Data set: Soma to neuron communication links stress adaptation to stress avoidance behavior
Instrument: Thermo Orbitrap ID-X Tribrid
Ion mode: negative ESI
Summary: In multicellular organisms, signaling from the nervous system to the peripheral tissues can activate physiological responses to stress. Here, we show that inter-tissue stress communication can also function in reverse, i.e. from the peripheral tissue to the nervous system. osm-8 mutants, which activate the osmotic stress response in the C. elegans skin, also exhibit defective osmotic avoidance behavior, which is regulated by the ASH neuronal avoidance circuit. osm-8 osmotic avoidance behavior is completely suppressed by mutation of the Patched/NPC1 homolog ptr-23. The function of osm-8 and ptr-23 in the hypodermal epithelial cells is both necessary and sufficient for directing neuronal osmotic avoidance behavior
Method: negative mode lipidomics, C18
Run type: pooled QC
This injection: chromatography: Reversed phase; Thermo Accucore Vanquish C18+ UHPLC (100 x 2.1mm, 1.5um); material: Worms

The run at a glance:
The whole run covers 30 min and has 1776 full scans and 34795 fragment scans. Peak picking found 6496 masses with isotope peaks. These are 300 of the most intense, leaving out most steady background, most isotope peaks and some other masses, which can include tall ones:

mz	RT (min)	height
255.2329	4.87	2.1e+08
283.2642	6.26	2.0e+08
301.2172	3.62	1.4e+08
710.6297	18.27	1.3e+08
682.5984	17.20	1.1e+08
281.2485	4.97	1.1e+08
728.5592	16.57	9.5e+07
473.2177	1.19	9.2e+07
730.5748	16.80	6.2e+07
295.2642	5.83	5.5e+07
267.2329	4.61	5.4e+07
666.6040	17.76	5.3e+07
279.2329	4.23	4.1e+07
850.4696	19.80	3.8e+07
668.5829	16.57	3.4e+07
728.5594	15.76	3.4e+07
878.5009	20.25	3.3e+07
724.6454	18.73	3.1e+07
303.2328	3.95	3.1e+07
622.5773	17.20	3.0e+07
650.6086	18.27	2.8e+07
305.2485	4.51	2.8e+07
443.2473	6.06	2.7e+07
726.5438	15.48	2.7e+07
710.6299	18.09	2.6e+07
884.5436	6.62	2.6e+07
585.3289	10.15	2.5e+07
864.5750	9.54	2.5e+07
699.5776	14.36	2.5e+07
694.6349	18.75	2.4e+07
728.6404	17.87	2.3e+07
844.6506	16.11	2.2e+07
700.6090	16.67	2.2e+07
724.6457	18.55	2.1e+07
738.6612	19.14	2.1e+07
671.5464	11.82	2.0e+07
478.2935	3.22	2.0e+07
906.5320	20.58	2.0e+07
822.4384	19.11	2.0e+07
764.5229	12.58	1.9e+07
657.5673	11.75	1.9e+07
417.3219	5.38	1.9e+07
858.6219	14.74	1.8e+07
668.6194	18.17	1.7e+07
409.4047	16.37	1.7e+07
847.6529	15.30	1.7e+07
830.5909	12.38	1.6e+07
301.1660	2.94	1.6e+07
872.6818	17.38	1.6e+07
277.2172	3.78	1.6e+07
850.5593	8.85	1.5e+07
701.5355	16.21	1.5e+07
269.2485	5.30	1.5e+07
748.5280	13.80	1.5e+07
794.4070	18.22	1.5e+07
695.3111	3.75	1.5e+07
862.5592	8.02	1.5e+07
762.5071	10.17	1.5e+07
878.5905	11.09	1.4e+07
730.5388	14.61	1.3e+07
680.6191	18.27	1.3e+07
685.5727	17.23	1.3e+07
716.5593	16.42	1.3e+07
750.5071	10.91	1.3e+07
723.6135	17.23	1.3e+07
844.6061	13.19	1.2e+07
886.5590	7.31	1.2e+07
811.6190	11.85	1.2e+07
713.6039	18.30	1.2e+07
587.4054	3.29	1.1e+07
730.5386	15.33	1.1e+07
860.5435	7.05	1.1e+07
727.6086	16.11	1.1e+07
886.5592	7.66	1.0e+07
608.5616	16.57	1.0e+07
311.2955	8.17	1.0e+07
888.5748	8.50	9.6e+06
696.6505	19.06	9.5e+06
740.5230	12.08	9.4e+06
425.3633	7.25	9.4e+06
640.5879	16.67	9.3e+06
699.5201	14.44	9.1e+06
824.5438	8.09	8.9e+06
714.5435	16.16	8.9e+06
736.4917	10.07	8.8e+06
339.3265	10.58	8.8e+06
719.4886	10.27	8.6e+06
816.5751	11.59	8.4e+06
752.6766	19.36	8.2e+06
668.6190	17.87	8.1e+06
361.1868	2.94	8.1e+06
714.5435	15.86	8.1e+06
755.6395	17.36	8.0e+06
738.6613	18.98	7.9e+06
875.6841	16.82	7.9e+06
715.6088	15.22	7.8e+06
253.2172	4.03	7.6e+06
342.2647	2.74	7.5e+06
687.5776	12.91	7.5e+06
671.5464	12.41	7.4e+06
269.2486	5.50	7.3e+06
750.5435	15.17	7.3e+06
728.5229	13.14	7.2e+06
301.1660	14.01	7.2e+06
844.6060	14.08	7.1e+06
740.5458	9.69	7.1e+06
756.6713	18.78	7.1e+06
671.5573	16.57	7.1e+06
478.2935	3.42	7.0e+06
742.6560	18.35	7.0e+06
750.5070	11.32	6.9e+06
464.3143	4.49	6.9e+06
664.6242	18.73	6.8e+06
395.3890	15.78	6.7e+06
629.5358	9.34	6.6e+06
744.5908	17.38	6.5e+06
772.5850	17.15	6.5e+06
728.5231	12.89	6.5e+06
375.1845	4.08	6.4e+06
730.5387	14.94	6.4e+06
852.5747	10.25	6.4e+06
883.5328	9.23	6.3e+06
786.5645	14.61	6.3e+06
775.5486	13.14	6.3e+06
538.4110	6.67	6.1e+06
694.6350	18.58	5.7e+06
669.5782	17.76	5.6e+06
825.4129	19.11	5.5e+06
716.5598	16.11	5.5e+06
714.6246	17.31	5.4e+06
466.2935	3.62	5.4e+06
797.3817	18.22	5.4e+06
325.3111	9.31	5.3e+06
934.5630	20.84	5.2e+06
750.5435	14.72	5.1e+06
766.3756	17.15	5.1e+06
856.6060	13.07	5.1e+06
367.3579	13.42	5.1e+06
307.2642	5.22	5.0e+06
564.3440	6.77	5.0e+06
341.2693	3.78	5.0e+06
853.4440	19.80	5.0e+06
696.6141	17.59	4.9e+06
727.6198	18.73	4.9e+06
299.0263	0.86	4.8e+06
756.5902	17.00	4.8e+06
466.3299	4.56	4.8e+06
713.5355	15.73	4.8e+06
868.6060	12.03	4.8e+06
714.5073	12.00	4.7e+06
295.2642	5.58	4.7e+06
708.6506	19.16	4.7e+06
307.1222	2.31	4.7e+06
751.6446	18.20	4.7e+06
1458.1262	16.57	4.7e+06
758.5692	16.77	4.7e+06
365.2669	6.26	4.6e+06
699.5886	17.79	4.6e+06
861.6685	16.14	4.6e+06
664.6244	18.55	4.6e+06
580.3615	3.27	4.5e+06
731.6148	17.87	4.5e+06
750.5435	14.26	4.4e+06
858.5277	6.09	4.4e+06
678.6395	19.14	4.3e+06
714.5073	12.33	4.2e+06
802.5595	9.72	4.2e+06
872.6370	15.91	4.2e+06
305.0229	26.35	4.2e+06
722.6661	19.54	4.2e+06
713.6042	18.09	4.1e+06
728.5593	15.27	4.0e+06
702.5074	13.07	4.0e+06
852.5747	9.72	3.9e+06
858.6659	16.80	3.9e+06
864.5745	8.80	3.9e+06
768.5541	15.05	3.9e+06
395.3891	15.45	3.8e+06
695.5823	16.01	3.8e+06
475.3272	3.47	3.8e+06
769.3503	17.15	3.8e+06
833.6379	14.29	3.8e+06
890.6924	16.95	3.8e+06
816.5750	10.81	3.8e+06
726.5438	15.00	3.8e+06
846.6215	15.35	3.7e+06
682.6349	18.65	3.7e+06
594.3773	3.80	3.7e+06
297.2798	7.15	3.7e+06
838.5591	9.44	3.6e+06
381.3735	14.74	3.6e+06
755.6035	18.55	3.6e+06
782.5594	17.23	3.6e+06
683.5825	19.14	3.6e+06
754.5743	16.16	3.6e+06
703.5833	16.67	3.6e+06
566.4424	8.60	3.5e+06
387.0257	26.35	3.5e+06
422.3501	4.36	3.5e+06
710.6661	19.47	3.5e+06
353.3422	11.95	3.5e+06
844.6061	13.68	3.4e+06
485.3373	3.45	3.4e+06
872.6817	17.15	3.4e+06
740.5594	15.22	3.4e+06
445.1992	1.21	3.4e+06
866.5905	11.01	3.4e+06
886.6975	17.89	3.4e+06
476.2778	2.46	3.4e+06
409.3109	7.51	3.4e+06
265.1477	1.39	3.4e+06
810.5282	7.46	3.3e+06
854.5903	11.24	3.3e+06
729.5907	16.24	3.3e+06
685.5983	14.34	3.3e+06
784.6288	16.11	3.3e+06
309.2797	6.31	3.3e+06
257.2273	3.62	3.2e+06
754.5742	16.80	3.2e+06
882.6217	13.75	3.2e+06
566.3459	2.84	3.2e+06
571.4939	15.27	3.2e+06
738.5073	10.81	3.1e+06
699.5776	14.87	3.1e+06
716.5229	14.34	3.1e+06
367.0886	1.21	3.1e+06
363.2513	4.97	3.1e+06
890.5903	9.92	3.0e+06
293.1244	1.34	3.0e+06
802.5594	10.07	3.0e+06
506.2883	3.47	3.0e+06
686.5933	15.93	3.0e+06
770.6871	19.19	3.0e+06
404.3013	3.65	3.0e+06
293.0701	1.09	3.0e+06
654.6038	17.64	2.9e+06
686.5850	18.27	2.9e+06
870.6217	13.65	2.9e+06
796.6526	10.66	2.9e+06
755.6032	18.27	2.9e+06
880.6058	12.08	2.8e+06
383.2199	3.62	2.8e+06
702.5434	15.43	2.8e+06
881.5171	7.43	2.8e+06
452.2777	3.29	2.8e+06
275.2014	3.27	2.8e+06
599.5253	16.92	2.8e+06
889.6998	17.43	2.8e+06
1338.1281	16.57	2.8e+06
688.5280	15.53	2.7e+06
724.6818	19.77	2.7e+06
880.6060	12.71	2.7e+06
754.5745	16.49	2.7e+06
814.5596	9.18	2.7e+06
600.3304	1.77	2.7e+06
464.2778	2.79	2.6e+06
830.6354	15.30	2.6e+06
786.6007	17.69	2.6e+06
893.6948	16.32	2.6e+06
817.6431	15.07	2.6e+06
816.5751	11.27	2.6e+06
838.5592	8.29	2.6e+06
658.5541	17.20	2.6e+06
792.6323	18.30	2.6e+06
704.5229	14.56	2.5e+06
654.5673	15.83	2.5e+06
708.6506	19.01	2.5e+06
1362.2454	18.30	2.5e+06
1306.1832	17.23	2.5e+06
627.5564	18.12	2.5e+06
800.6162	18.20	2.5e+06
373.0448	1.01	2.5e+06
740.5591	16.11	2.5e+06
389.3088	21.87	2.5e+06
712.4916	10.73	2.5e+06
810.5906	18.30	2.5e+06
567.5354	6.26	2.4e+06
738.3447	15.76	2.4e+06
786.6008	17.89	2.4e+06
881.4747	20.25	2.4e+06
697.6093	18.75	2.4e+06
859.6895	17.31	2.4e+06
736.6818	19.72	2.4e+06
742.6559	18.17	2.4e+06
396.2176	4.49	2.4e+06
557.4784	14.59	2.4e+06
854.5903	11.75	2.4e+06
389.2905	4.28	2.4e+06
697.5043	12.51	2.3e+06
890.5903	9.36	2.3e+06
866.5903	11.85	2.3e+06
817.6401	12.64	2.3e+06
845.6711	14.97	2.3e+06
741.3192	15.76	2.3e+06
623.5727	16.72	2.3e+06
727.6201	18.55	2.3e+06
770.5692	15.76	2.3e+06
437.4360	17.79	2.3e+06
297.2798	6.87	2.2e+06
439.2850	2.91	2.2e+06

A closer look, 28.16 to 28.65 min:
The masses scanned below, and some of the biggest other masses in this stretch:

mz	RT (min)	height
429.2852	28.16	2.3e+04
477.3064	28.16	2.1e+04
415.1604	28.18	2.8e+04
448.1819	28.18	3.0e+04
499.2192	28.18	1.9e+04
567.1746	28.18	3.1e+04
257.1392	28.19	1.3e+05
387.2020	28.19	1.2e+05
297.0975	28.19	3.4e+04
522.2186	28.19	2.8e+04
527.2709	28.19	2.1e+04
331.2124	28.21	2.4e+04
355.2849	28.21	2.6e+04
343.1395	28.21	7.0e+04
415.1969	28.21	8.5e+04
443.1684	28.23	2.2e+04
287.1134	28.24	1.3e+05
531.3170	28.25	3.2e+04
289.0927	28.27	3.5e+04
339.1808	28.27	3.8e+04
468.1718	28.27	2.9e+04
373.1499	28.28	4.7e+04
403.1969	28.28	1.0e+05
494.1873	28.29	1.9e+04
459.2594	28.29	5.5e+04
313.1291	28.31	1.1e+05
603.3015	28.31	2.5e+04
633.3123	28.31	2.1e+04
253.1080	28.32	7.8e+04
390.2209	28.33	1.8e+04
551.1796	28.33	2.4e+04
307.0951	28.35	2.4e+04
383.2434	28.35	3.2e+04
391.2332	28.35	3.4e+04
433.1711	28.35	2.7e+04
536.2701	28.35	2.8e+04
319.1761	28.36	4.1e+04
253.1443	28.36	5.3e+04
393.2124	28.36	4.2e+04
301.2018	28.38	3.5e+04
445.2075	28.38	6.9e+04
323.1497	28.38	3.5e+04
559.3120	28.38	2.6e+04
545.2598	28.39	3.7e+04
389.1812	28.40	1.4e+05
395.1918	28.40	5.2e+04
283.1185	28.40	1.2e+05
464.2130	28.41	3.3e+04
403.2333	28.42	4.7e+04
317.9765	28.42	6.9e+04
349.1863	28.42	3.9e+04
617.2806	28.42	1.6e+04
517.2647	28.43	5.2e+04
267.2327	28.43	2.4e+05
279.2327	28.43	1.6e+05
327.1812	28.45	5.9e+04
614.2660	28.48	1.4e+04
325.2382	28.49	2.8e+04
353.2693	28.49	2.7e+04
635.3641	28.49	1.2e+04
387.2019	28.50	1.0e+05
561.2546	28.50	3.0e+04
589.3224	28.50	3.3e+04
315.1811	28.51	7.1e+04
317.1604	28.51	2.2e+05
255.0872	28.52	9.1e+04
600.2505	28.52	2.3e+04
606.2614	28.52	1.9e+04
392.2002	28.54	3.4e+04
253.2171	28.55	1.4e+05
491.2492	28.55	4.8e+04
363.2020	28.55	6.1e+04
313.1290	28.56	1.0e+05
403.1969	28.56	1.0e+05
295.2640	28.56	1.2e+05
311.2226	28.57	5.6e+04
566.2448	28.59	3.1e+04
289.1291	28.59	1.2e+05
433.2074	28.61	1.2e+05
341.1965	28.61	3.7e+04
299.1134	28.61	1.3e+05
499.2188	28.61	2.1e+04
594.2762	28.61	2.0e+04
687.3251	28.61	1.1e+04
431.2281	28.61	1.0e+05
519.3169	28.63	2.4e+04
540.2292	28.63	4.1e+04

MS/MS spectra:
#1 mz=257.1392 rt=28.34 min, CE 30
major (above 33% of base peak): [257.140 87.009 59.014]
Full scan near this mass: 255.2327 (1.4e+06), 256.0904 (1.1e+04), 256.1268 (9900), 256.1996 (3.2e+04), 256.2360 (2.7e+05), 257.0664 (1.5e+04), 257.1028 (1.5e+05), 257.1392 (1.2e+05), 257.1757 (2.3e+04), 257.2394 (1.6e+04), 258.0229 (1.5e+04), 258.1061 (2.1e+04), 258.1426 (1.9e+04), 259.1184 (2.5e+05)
Composition C13H21O5-; not identified further. This scan alone may not settle the call. (p = 0.93) The spectrum may be mixed.
Assigned peaks: 59.014 C2H3O2- | 87.009 C3H3O3- | 257.140 C13H21O5- (precursor)

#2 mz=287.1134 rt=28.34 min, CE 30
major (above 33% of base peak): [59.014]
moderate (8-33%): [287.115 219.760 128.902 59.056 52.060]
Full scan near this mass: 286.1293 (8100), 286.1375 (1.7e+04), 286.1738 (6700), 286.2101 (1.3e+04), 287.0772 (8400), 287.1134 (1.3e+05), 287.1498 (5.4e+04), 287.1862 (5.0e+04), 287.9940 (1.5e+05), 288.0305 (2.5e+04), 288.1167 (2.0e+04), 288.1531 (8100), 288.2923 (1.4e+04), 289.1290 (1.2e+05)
Composition C13H19O7-; not identified further. This scan alone may not settle the call. (p = 0.94).
Assigned peaks: 59.014 C2H3O2- | 287.115 C13H19O7- (precursor)

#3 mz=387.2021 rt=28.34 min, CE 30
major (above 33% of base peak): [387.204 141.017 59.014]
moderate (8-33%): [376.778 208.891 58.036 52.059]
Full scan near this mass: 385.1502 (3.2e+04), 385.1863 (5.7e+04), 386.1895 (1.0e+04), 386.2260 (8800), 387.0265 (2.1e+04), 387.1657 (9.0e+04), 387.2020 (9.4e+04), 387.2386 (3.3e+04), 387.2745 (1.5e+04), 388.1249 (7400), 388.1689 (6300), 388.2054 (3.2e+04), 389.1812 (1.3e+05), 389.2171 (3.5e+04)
Ion formula probably C19H31O8-. This scan alone may not settle the call. Much of the strong signal is not assigned to this ion. The spectrum may be mixed.

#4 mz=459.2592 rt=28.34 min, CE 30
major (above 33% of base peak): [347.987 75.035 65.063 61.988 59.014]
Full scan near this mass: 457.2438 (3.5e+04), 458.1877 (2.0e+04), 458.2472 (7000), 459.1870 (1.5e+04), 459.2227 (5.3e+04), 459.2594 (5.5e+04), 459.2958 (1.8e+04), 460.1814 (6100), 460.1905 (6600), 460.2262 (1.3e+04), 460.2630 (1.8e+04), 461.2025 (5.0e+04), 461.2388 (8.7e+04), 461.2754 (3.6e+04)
Ion formula probably C23H39O9-. This scan alone may not settle the call. Much of the strong signal is not assigned to this ion. The spectrum may be mixed.

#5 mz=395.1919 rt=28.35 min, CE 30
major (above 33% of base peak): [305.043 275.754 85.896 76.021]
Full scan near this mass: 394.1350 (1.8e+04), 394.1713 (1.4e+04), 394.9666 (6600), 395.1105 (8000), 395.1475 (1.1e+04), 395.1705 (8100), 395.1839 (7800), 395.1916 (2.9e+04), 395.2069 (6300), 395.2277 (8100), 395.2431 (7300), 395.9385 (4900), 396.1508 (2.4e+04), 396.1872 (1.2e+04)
Ion formula probably C17H31O10-. Another ion of the same compound would help confirm this. Much of the strong signal is not assigned to this ion. The spectrum may be mixed.

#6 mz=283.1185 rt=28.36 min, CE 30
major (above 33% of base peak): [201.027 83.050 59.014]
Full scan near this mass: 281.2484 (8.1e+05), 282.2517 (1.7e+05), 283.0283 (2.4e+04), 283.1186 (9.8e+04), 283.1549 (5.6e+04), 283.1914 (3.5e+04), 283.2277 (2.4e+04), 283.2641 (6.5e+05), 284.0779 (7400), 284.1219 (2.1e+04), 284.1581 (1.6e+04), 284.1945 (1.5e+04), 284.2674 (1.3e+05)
Ion formula probably C14H19O6-. (p = 0.83) The spectrum may be mixed.
Assigned peaks: 59.014 C2H3O2- | 83.050 C5H7O-

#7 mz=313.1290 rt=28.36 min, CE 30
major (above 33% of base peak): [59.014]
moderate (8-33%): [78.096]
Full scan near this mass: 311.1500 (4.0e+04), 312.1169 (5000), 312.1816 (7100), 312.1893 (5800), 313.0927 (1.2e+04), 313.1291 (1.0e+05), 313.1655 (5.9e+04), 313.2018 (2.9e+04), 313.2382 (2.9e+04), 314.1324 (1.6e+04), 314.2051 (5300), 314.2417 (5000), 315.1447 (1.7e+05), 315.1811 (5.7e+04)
Composition C15H21O7-; not identified further. This scan alone may not settle the call. (p = 0.95) The spectrum may be mixed.
Assigned peaks: 59.014 C2H3O2-

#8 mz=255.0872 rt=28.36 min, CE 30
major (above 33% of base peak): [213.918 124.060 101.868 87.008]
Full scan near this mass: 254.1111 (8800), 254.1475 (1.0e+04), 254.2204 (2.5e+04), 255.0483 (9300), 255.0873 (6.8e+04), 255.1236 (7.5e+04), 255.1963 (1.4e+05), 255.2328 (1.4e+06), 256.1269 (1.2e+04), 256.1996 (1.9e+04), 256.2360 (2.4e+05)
Ion formula probably C12H15O6-. This scan alone may not settle the call. The spectrum may be mixed.

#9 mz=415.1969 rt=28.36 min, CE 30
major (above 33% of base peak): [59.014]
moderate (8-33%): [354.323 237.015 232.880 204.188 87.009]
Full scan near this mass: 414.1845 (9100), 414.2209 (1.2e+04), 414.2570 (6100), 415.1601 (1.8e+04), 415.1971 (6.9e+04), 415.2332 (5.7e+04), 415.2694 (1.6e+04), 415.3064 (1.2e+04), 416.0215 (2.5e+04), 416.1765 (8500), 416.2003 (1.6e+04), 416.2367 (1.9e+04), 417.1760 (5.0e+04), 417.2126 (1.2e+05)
Composition C20H31O9-; not identified further. This scan alone may not settle the call. (p = 0.96) The spectrum may be mixed.
Assigned peaks: 59.014 C2H3O2- | 87.009 C3H3O3- | 204.188 C15H24-•

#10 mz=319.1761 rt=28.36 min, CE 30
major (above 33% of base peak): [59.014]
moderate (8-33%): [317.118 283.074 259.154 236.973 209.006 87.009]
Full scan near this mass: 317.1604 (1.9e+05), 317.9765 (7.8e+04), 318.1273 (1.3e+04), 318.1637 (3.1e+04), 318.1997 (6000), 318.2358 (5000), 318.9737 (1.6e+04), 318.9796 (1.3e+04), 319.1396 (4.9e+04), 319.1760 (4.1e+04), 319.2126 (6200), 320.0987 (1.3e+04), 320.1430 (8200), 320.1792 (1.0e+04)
Ion formula probably C15H27O7-. This scan alone may not settle the call. (p = 0.72) The spectrum may be mixed.
Assigned peaks: 59.014 C2H3O2- | 87.009 C3H3O3-

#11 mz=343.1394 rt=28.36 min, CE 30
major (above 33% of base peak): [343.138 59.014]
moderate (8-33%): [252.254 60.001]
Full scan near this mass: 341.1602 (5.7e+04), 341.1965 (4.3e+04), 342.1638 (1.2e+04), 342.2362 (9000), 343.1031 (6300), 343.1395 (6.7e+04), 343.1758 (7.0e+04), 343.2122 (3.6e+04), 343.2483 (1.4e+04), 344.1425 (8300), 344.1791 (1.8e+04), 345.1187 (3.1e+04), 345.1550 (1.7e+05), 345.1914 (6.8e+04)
Ion formula probably C16H23O8-. (p = 0.54) The spectrum may be mixed.
Assigned peaks: 59.014 C2H3O2- | 343.138 C16H23O8- (precursor)

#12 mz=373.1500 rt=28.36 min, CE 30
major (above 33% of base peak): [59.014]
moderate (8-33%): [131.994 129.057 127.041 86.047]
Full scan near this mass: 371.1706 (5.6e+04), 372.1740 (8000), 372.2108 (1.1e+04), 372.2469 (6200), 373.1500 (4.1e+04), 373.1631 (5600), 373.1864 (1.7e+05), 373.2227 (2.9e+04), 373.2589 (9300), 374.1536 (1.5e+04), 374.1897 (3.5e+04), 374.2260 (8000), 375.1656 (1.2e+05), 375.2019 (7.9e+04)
Ion formula probably C17H25O9-. (p = 0.90) The spectrum may be mixed.
Assigned peaks: 59.014 C2H3O2-

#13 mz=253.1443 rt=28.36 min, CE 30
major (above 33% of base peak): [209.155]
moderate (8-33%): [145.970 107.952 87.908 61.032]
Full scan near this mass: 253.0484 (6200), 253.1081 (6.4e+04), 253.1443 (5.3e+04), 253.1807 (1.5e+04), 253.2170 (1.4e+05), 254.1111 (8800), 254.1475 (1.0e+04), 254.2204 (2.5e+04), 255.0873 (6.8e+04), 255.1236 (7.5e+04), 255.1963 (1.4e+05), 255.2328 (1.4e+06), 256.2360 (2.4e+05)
Ion C14H21O4-, likely [M-H]- of C14H22O4; structure open. The spectrum may be mixed.

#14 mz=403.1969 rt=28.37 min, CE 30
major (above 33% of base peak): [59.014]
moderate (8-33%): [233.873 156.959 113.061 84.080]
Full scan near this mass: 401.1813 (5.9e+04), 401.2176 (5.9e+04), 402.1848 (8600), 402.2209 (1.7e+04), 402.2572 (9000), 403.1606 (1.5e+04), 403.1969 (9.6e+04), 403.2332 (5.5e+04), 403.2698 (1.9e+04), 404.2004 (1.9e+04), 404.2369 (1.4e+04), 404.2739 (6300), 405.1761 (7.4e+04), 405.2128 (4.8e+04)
Ion formula probably C19H31O9-. (p = 0.71).
Assigned peaks: 59.014 C2H3O2- | 113.061 C6H9O2-

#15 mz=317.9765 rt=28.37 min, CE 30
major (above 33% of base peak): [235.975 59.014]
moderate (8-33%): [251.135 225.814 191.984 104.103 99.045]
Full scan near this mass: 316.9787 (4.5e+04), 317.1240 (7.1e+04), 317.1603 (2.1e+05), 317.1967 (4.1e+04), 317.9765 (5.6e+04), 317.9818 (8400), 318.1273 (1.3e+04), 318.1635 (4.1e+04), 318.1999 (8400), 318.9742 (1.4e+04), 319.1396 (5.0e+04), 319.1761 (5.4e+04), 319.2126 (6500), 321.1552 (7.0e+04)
Likely salt cluster ion: C6H11NO8PNaK-. This scan alone may not settle the call. (p = 0.85) The spectrum may be mixed.

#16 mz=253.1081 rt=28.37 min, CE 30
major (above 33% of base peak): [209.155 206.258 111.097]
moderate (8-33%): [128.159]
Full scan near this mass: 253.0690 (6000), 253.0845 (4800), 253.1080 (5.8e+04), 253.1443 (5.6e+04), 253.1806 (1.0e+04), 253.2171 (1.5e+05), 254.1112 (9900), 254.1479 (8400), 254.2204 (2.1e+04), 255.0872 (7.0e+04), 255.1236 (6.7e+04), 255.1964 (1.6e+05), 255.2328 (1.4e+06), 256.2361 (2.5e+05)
Composition C13H17O5-; not identified further. Another ion of the same compound would help confirm this. The spectrum may be mixed.

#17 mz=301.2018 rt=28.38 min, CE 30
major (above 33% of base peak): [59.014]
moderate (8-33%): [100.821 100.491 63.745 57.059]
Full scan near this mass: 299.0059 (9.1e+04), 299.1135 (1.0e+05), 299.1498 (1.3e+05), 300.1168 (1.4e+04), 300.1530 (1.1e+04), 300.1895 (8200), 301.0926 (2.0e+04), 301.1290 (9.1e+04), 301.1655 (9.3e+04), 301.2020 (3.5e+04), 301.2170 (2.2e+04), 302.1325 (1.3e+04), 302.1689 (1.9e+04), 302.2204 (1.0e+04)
Composition C16H29O5-; not identified further. Another ion of the same compound would help confirm this. (p = 0.93) The spectrum may be mixed.
Assigned peaks: 59.014 C2H3O2-

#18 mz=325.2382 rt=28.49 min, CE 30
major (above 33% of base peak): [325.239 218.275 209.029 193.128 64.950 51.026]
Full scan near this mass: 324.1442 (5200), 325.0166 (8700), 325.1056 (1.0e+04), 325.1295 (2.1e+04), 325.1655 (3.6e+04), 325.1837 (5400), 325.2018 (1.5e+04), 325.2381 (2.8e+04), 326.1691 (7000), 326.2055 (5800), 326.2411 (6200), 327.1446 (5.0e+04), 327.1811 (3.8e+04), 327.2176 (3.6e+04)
Composition C19H33O4-; not identified further. Another ion of the same compound would help confirm this. Much of the strong signal is not assigned to this ion. The spectrum may be mixed.

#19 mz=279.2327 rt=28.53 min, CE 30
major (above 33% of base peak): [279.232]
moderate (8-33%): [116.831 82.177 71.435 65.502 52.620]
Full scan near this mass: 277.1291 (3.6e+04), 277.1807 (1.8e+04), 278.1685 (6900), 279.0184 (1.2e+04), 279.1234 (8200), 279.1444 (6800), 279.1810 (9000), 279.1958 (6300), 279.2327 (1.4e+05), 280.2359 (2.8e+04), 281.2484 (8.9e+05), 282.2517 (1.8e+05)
Composition C18H31O2-; not identified further. This scan alone may not settle the call.

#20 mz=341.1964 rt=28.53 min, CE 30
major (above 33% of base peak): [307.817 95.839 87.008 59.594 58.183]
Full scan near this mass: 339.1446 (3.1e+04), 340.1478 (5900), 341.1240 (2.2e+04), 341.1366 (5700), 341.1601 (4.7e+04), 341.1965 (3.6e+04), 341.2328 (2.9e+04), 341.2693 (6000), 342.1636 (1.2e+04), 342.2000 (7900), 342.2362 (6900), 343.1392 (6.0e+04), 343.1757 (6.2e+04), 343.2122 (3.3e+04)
Composition C18H29O6-; not identified further. This scan alone may not settle the call. Much of the strong signal is not assigned to this ion. The spectrum may be mixed.

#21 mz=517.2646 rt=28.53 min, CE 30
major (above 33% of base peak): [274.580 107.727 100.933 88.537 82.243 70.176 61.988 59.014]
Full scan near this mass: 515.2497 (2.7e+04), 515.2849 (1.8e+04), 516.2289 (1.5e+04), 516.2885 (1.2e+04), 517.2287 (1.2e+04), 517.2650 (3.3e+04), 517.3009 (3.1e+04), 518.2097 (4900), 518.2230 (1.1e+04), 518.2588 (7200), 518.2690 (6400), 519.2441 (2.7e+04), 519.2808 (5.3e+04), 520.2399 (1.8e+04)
Ion formula probably C25H41O11-. Another ion of the same compound would help confirm this. Much of the strong signal is not assigned to this ion. The spectrum may be mixed.

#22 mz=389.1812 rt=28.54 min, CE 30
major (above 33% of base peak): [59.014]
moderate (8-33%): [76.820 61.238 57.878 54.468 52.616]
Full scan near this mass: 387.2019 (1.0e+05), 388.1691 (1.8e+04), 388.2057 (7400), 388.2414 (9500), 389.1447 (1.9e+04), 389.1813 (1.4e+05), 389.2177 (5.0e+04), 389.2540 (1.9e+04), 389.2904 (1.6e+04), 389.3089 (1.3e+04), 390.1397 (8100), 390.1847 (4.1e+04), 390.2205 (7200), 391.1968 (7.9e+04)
Composition C18H29O9-; not identified further. This scan alone may not settle the call. (p = 0.96).
Assigned peaks: 59.014 C2H3O2-

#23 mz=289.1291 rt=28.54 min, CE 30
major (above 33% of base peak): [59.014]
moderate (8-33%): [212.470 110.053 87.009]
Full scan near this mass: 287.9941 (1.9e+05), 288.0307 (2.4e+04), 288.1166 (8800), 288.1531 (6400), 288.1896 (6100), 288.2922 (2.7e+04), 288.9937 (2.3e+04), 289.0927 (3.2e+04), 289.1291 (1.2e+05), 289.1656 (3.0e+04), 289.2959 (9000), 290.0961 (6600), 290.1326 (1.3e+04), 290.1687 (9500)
Ion formula probably C13H21O7-. (p = 0.72).
Assigned peaks: 59.014 C2H3O2- | 87.009 C3H3O3-

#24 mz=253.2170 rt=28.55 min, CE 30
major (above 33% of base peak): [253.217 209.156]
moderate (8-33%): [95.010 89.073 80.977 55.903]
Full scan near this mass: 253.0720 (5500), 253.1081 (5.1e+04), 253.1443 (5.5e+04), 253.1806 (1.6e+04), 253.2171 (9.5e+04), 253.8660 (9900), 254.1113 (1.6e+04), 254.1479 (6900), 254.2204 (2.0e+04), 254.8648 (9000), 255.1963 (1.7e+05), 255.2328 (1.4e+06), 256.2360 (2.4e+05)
Ion C16H29O2-, likely [M-H]- of C16H30O2; structure open. The spectrum may be mixed.

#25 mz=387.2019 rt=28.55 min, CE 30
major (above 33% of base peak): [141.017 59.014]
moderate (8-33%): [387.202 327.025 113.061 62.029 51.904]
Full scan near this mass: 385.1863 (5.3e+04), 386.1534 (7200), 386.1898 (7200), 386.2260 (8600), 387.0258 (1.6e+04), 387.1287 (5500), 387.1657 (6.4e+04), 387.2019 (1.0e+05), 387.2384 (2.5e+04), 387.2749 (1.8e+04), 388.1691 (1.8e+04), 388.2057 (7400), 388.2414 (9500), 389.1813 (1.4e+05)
Ion formula probably C19H31O8-. This scan alone may not settle the call. (p = 0.86) The spectrum may be mixed.
Assigned peaks: 59.014 C2H3O2- | 113.061 C6H9O2- | 387.202 C19H31O8- (precursor)

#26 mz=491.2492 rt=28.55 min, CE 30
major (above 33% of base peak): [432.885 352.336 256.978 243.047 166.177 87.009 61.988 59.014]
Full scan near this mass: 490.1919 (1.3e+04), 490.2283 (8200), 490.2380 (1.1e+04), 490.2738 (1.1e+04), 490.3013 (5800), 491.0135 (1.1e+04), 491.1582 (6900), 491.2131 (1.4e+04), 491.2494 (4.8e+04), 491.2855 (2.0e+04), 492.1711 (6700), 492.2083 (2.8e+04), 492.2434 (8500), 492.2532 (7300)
Ion formula probably C23H39O11-. Another ion of the same compound would help confirm this. Much of the strong signal is not assigned to this ion. The spectrum may be mixed.

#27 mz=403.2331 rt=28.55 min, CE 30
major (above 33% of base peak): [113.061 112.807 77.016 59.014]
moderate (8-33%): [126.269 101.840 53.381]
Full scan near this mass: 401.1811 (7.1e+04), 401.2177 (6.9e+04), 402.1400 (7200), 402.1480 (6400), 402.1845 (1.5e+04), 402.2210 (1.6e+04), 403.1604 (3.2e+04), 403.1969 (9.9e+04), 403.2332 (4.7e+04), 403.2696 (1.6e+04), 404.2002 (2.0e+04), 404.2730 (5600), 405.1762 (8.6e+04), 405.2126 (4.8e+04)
Composition C20H35O8-; not identified further. Much of the strong signal is not assigned to this ion. The spectrum may be mixed.

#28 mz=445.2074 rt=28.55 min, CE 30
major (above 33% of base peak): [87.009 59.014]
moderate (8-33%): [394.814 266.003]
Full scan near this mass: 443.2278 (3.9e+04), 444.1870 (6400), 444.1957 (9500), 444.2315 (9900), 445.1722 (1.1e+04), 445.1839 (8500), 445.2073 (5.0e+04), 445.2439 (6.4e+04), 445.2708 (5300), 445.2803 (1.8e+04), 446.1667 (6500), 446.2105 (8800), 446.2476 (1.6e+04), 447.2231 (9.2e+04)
Composition C21H33O10-; not identified further. Another ion of the same compound would help confirm this. (p = 0.94).
Assigned peaks: 59.014 C2H3O2- | 87.009 C3H3O3-

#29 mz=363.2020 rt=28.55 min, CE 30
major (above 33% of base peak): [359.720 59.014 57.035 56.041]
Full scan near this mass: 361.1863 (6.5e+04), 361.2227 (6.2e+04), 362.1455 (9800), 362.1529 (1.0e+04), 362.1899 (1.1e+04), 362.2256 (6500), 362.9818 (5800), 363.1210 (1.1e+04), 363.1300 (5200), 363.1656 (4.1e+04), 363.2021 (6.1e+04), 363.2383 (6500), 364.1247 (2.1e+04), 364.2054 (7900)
Ion formula probably C17H31O8-. (p = 0.90) The spectrum may be mixed.
Assigned peaks: 57.035 C3H5O- | 59.014 C2H3O2-

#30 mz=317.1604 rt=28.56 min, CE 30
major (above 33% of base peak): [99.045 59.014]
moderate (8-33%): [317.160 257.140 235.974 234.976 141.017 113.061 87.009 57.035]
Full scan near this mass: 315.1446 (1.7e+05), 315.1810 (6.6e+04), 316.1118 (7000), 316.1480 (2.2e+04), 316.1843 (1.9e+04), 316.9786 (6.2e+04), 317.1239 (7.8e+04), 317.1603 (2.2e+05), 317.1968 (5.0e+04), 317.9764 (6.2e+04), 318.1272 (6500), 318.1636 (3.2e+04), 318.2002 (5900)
Ion formula probably C15H25O7-. (p = 0.84).
Assigned peaks: 57.035 C3H5O- | 59.014 C2H3O2- | 87.009 C3H3O3- | 99.045 C5H7O2- | 113.061 C6H9O2- | 257.140 C13H21O5- | 317.160 C15H25O7- (precursor)

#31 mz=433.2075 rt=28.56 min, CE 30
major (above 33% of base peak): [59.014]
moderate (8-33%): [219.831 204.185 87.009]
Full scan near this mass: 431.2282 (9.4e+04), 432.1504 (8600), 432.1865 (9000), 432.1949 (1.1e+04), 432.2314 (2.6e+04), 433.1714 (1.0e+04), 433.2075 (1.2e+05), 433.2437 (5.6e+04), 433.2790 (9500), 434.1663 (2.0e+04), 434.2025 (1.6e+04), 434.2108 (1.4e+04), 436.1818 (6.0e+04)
Ion formula probably C20H33O10-. (p = 0.64).
Assigned peaks: 59.014 C2H3O2- | 87.009 C3H3O3-

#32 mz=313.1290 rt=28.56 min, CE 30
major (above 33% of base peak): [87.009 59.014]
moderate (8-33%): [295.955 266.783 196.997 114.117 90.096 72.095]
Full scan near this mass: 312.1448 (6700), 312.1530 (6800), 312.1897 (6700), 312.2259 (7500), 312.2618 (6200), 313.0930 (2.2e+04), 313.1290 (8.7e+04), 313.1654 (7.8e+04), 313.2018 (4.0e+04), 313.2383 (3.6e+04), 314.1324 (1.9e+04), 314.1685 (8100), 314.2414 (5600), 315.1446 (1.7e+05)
Ion formula probably C15H21O7-. This scan alone may not settle the call. (p = 0.71) The spectrum may be mixed.
Assigned peaks: 59.014 C2H3O2- | 87.009 C3H3O3-

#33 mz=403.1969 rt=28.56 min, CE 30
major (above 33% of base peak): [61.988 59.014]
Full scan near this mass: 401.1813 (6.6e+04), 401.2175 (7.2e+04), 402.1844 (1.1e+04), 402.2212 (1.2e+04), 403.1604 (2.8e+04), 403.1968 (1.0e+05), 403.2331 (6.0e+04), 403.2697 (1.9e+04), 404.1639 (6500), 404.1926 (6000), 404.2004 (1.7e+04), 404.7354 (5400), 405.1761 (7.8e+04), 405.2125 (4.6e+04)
Ion formula probably C19H31O9-. This scan alone may not settle the call. (p = 0.79) The spectrum may be mixed.
Assigned peaks: 59.014 C2H3O2-

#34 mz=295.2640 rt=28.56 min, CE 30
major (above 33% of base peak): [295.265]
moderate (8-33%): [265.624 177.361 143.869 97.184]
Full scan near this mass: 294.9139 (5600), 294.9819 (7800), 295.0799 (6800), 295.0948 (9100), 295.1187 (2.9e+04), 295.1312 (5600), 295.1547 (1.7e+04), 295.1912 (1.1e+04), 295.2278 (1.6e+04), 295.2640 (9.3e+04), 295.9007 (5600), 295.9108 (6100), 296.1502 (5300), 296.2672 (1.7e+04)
Composition C19H35O2-; not identified further. This scan alone may not settle the call. The spectrum may be mixed.

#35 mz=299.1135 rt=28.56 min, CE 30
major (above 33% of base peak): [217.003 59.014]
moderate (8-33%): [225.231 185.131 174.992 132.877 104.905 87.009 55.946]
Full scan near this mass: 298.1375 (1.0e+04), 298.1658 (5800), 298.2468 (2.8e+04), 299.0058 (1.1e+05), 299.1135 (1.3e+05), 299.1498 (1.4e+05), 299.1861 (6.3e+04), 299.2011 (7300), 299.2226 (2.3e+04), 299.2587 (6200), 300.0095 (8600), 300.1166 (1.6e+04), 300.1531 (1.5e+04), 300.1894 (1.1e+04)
Ion formula probably C14H19O7-. Another ion of the same compound would help confirm this. Much of the strong signal is not assigned to this ion. The spectrum may be mixed.

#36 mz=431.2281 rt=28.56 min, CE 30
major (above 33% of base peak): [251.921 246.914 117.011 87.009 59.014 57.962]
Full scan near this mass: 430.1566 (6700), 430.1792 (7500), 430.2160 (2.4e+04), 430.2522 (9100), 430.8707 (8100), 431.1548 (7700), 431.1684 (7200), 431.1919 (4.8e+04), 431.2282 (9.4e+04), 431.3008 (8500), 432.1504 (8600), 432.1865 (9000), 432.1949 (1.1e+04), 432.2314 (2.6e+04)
Composition C21H35O9-; not identified further. This scan alone may not settle the call. (p = 0.94).
Assigned peaks: 59.014 C2H3O2- | 87.009 C3H3O3-

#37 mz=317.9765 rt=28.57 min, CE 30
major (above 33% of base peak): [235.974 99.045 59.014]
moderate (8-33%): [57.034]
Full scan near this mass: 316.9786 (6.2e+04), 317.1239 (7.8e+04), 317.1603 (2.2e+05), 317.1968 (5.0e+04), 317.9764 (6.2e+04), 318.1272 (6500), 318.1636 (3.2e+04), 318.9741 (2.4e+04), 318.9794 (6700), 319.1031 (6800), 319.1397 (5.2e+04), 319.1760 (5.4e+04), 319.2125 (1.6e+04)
Likely salt cluster ion: C6H11NO8PNaK-. This scan alone may not settle the call. (p = 0.81) The spectrum may be mixed.

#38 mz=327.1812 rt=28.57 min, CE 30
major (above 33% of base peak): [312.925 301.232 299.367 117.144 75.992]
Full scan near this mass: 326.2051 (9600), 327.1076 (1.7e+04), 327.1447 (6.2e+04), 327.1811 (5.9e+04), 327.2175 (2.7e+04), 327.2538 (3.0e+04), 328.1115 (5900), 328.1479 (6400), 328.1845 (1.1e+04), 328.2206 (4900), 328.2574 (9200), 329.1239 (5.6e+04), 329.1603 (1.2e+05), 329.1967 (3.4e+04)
Ion formula probably C17H27O6-. This scan alone may not settle the call. Much of the strong signal is not assigned to this ion. The spectrum may be mixed.

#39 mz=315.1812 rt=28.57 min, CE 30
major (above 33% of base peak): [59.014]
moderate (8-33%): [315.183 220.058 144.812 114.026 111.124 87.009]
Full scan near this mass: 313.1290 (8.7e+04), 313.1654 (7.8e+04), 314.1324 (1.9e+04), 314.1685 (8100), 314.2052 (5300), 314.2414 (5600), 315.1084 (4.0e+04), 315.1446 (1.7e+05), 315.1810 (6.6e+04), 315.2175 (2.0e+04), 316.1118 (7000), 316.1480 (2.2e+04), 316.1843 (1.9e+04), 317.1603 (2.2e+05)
Ion formula probably C16H27O6-. (p = 0.65) The spectrum may be mixed.
Assigned peaks: 59.014 C2H3O2- | 87.009 C3H3O3- | 315.183 C16H27O6- (precursor)

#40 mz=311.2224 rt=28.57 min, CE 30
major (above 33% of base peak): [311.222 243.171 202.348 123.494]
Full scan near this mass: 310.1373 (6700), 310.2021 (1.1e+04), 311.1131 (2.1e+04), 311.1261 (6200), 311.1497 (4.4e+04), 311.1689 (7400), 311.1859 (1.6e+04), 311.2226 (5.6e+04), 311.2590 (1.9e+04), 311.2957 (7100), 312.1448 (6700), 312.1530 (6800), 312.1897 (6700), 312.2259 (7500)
Ion formula probably C18H31O4-. This scan alone may not settle the call. The spectrum may be mixed.

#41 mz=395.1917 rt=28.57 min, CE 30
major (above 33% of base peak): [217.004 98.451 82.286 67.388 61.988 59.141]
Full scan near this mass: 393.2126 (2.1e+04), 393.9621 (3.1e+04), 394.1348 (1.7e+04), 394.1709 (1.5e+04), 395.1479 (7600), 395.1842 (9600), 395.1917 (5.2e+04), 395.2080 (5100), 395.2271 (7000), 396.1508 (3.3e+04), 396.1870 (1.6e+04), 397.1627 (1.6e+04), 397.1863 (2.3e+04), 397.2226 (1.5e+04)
Ion formula probably C17H31O10-. Another ion of the same compound would help confirm this. Much of the strong signal is not assigned to this ion.

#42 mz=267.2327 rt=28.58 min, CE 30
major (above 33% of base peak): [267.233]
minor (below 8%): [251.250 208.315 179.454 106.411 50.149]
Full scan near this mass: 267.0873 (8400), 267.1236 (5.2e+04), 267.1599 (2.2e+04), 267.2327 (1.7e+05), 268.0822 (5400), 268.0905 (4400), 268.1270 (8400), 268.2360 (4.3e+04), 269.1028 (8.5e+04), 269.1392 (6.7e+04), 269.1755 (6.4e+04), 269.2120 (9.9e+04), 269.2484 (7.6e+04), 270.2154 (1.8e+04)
Composition C17H31O2-; not identified further. This scan alone may not settle the call.

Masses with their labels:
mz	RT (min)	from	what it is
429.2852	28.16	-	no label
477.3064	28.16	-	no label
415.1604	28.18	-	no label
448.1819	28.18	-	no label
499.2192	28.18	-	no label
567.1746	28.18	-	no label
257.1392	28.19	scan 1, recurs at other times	probably C13H21O5- (the spectrum may be mixed) (perhaps background, or a peak's tail)
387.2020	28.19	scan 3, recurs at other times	tentatively C19H31O8- (the spectrum may be mixed) (perhaps background, or a peak's tail)
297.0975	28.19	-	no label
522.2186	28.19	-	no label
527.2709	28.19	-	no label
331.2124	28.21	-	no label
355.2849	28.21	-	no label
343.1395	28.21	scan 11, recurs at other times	tentatively C16H23O8- (the spectrum may be mixed) (perhaps background, or a peak's tail)
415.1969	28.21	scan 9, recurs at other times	probably C20H31O9- (the spectrum may be mixed) (perhaps background, or a peak's tail)
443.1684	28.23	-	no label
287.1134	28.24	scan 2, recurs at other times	probably C13H19O7- (perhaps background, or a peak's tail)
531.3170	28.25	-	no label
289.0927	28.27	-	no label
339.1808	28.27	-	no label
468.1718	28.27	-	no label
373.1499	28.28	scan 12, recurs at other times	tentatively C17H25O9- (the spectrum may be mixed) (perhaps background, or a peak's tail)
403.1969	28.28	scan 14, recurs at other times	tentatively C19H31O9- (perhaps background, or a peak's tail)
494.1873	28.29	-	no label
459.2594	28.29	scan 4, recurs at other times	tentatively C23H39O9- (the spectrum may be mixed) (perhaps background, or a peak's tail)
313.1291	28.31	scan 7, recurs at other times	probably C15H21O7- (the spectrum may be mixed) (perhaps background, or a peak's tail)
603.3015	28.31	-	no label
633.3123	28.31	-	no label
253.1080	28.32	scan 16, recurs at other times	probably C13H17O5- (the spectrum may be mixed) (perhaps background, or a peak's tail)
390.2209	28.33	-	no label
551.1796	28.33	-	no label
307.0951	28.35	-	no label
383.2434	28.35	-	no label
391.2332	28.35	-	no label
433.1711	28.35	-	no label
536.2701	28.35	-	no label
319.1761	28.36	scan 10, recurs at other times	tentatively C15H27O7- (the spectrum may be mixed) (perhaps background, or a peak's tail)
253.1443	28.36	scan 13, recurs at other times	probably C14H22O4 [M-H]- (the spectrum may be mixed) (perhaps background, or a peak's tail)
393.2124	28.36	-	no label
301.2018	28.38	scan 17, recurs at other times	probably C16H29O5- (the spectrum may be mixed) (perhaps background, or a peak's tail)
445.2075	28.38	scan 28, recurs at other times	probably C21H33O10- (perhaps background, or a peak's tail)
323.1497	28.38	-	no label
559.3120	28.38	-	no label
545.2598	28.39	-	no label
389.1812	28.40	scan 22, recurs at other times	probably C18H29O9- (perhaps background, or a peak's tail)
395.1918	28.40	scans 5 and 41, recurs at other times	tentatively C17H31O10- (the spectrum may be mixed) (perhaps background, or a peak's tail)
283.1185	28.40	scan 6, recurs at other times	tentatively C14H19O6- (the spectrum may be mixed) (perhaps background, or a peak's tail)
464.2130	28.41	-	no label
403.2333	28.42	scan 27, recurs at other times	probably C20H35O8- (the spectrum may be mixed) (perhaps background, or a peak's tail)
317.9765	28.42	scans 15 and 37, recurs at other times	probably a salt cluster ion (perhaps background, or a peak's tail)
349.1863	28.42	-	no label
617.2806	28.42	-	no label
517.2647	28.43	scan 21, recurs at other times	tentatively C25H41O11- (the spectrum may be mixed) (perhaps background, or a peak's tail)
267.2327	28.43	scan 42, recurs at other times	probably C17H31O2- (perhaps background, or a peak's tail)
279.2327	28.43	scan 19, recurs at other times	probably C18H31O2- (perhaps background, or a peak's tail)
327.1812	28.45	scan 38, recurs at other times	tentatively C17H27O6- (the spectrum may be mixed) (perhaps background, or a peak's tail)
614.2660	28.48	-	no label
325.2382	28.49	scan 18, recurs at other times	probably C19H33O4- (the spectrum may be mixed) (perhaps background, or a peak's tail)
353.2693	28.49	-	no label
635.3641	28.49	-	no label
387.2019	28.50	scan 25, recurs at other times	tentatively C19H31O8- (the spectrum may be mixed) (perhaps background, or a peak's tail)
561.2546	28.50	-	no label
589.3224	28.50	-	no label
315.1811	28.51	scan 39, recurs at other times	tentatively C16H27O6- (the spectrum may be mixed) (perhaps background, or a peak's tail)
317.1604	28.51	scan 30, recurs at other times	tentatively C15H25O7- (perhaps background, or a peak's tail)
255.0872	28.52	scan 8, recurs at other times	tentatively C12H15O6- (the spectrum may be mixed) (perhaps background, or a peak's tail)
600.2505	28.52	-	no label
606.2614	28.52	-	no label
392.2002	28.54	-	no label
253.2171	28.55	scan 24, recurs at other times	probably C16H30O2 [M-H]- (the spectrum may be mixed) (perhaps background, or a peak's tail)
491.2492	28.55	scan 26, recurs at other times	tentatively C23H39O11- (the spectrum may be mixed) (perhaps background, or a peak's tail)
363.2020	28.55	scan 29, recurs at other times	tentatively C17H31O8- (the spectrum may be mixed) (perhaps background, or a peak's tail)
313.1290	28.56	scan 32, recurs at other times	tentatively C15H21O7- (the spectrum may be mixed) (perhaps background, or a peak's tail)
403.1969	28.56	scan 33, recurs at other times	tentatively C19H31O9- (the spectrum may be mixed) (perhaps background, or a peak's tail)
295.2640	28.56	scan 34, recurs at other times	probably C19H35O2- (the spectrum may be mixed) (perhaps background, or a peak's tail)
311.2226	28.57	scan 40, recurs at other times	tentatively C18H31O4- (the spectrum may be mixed) (perhaps background, or a peak's tail)
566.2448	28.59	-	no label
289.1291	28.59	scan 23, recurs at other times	tentatively C13H21O7- (perhaps background, or a peak's tail)
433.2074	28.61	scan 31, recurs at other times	tentatively C20H33O10- (perhaps background, or a peak's tail)
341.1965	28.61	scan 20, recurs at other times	probably C18H29O6- (the spectrum may be mixed) (perhaps background, or a peak's tail)
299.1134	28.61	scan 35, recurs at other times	tentatively C14H19O7- (the spectrum may be mixed) (perhaps background, or a peak's tail)
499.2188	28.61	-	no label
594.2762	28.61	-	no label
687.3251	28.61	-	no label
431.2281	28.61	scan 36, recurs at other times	probably C21H35O9- (perhaps background, or a peak's tail)
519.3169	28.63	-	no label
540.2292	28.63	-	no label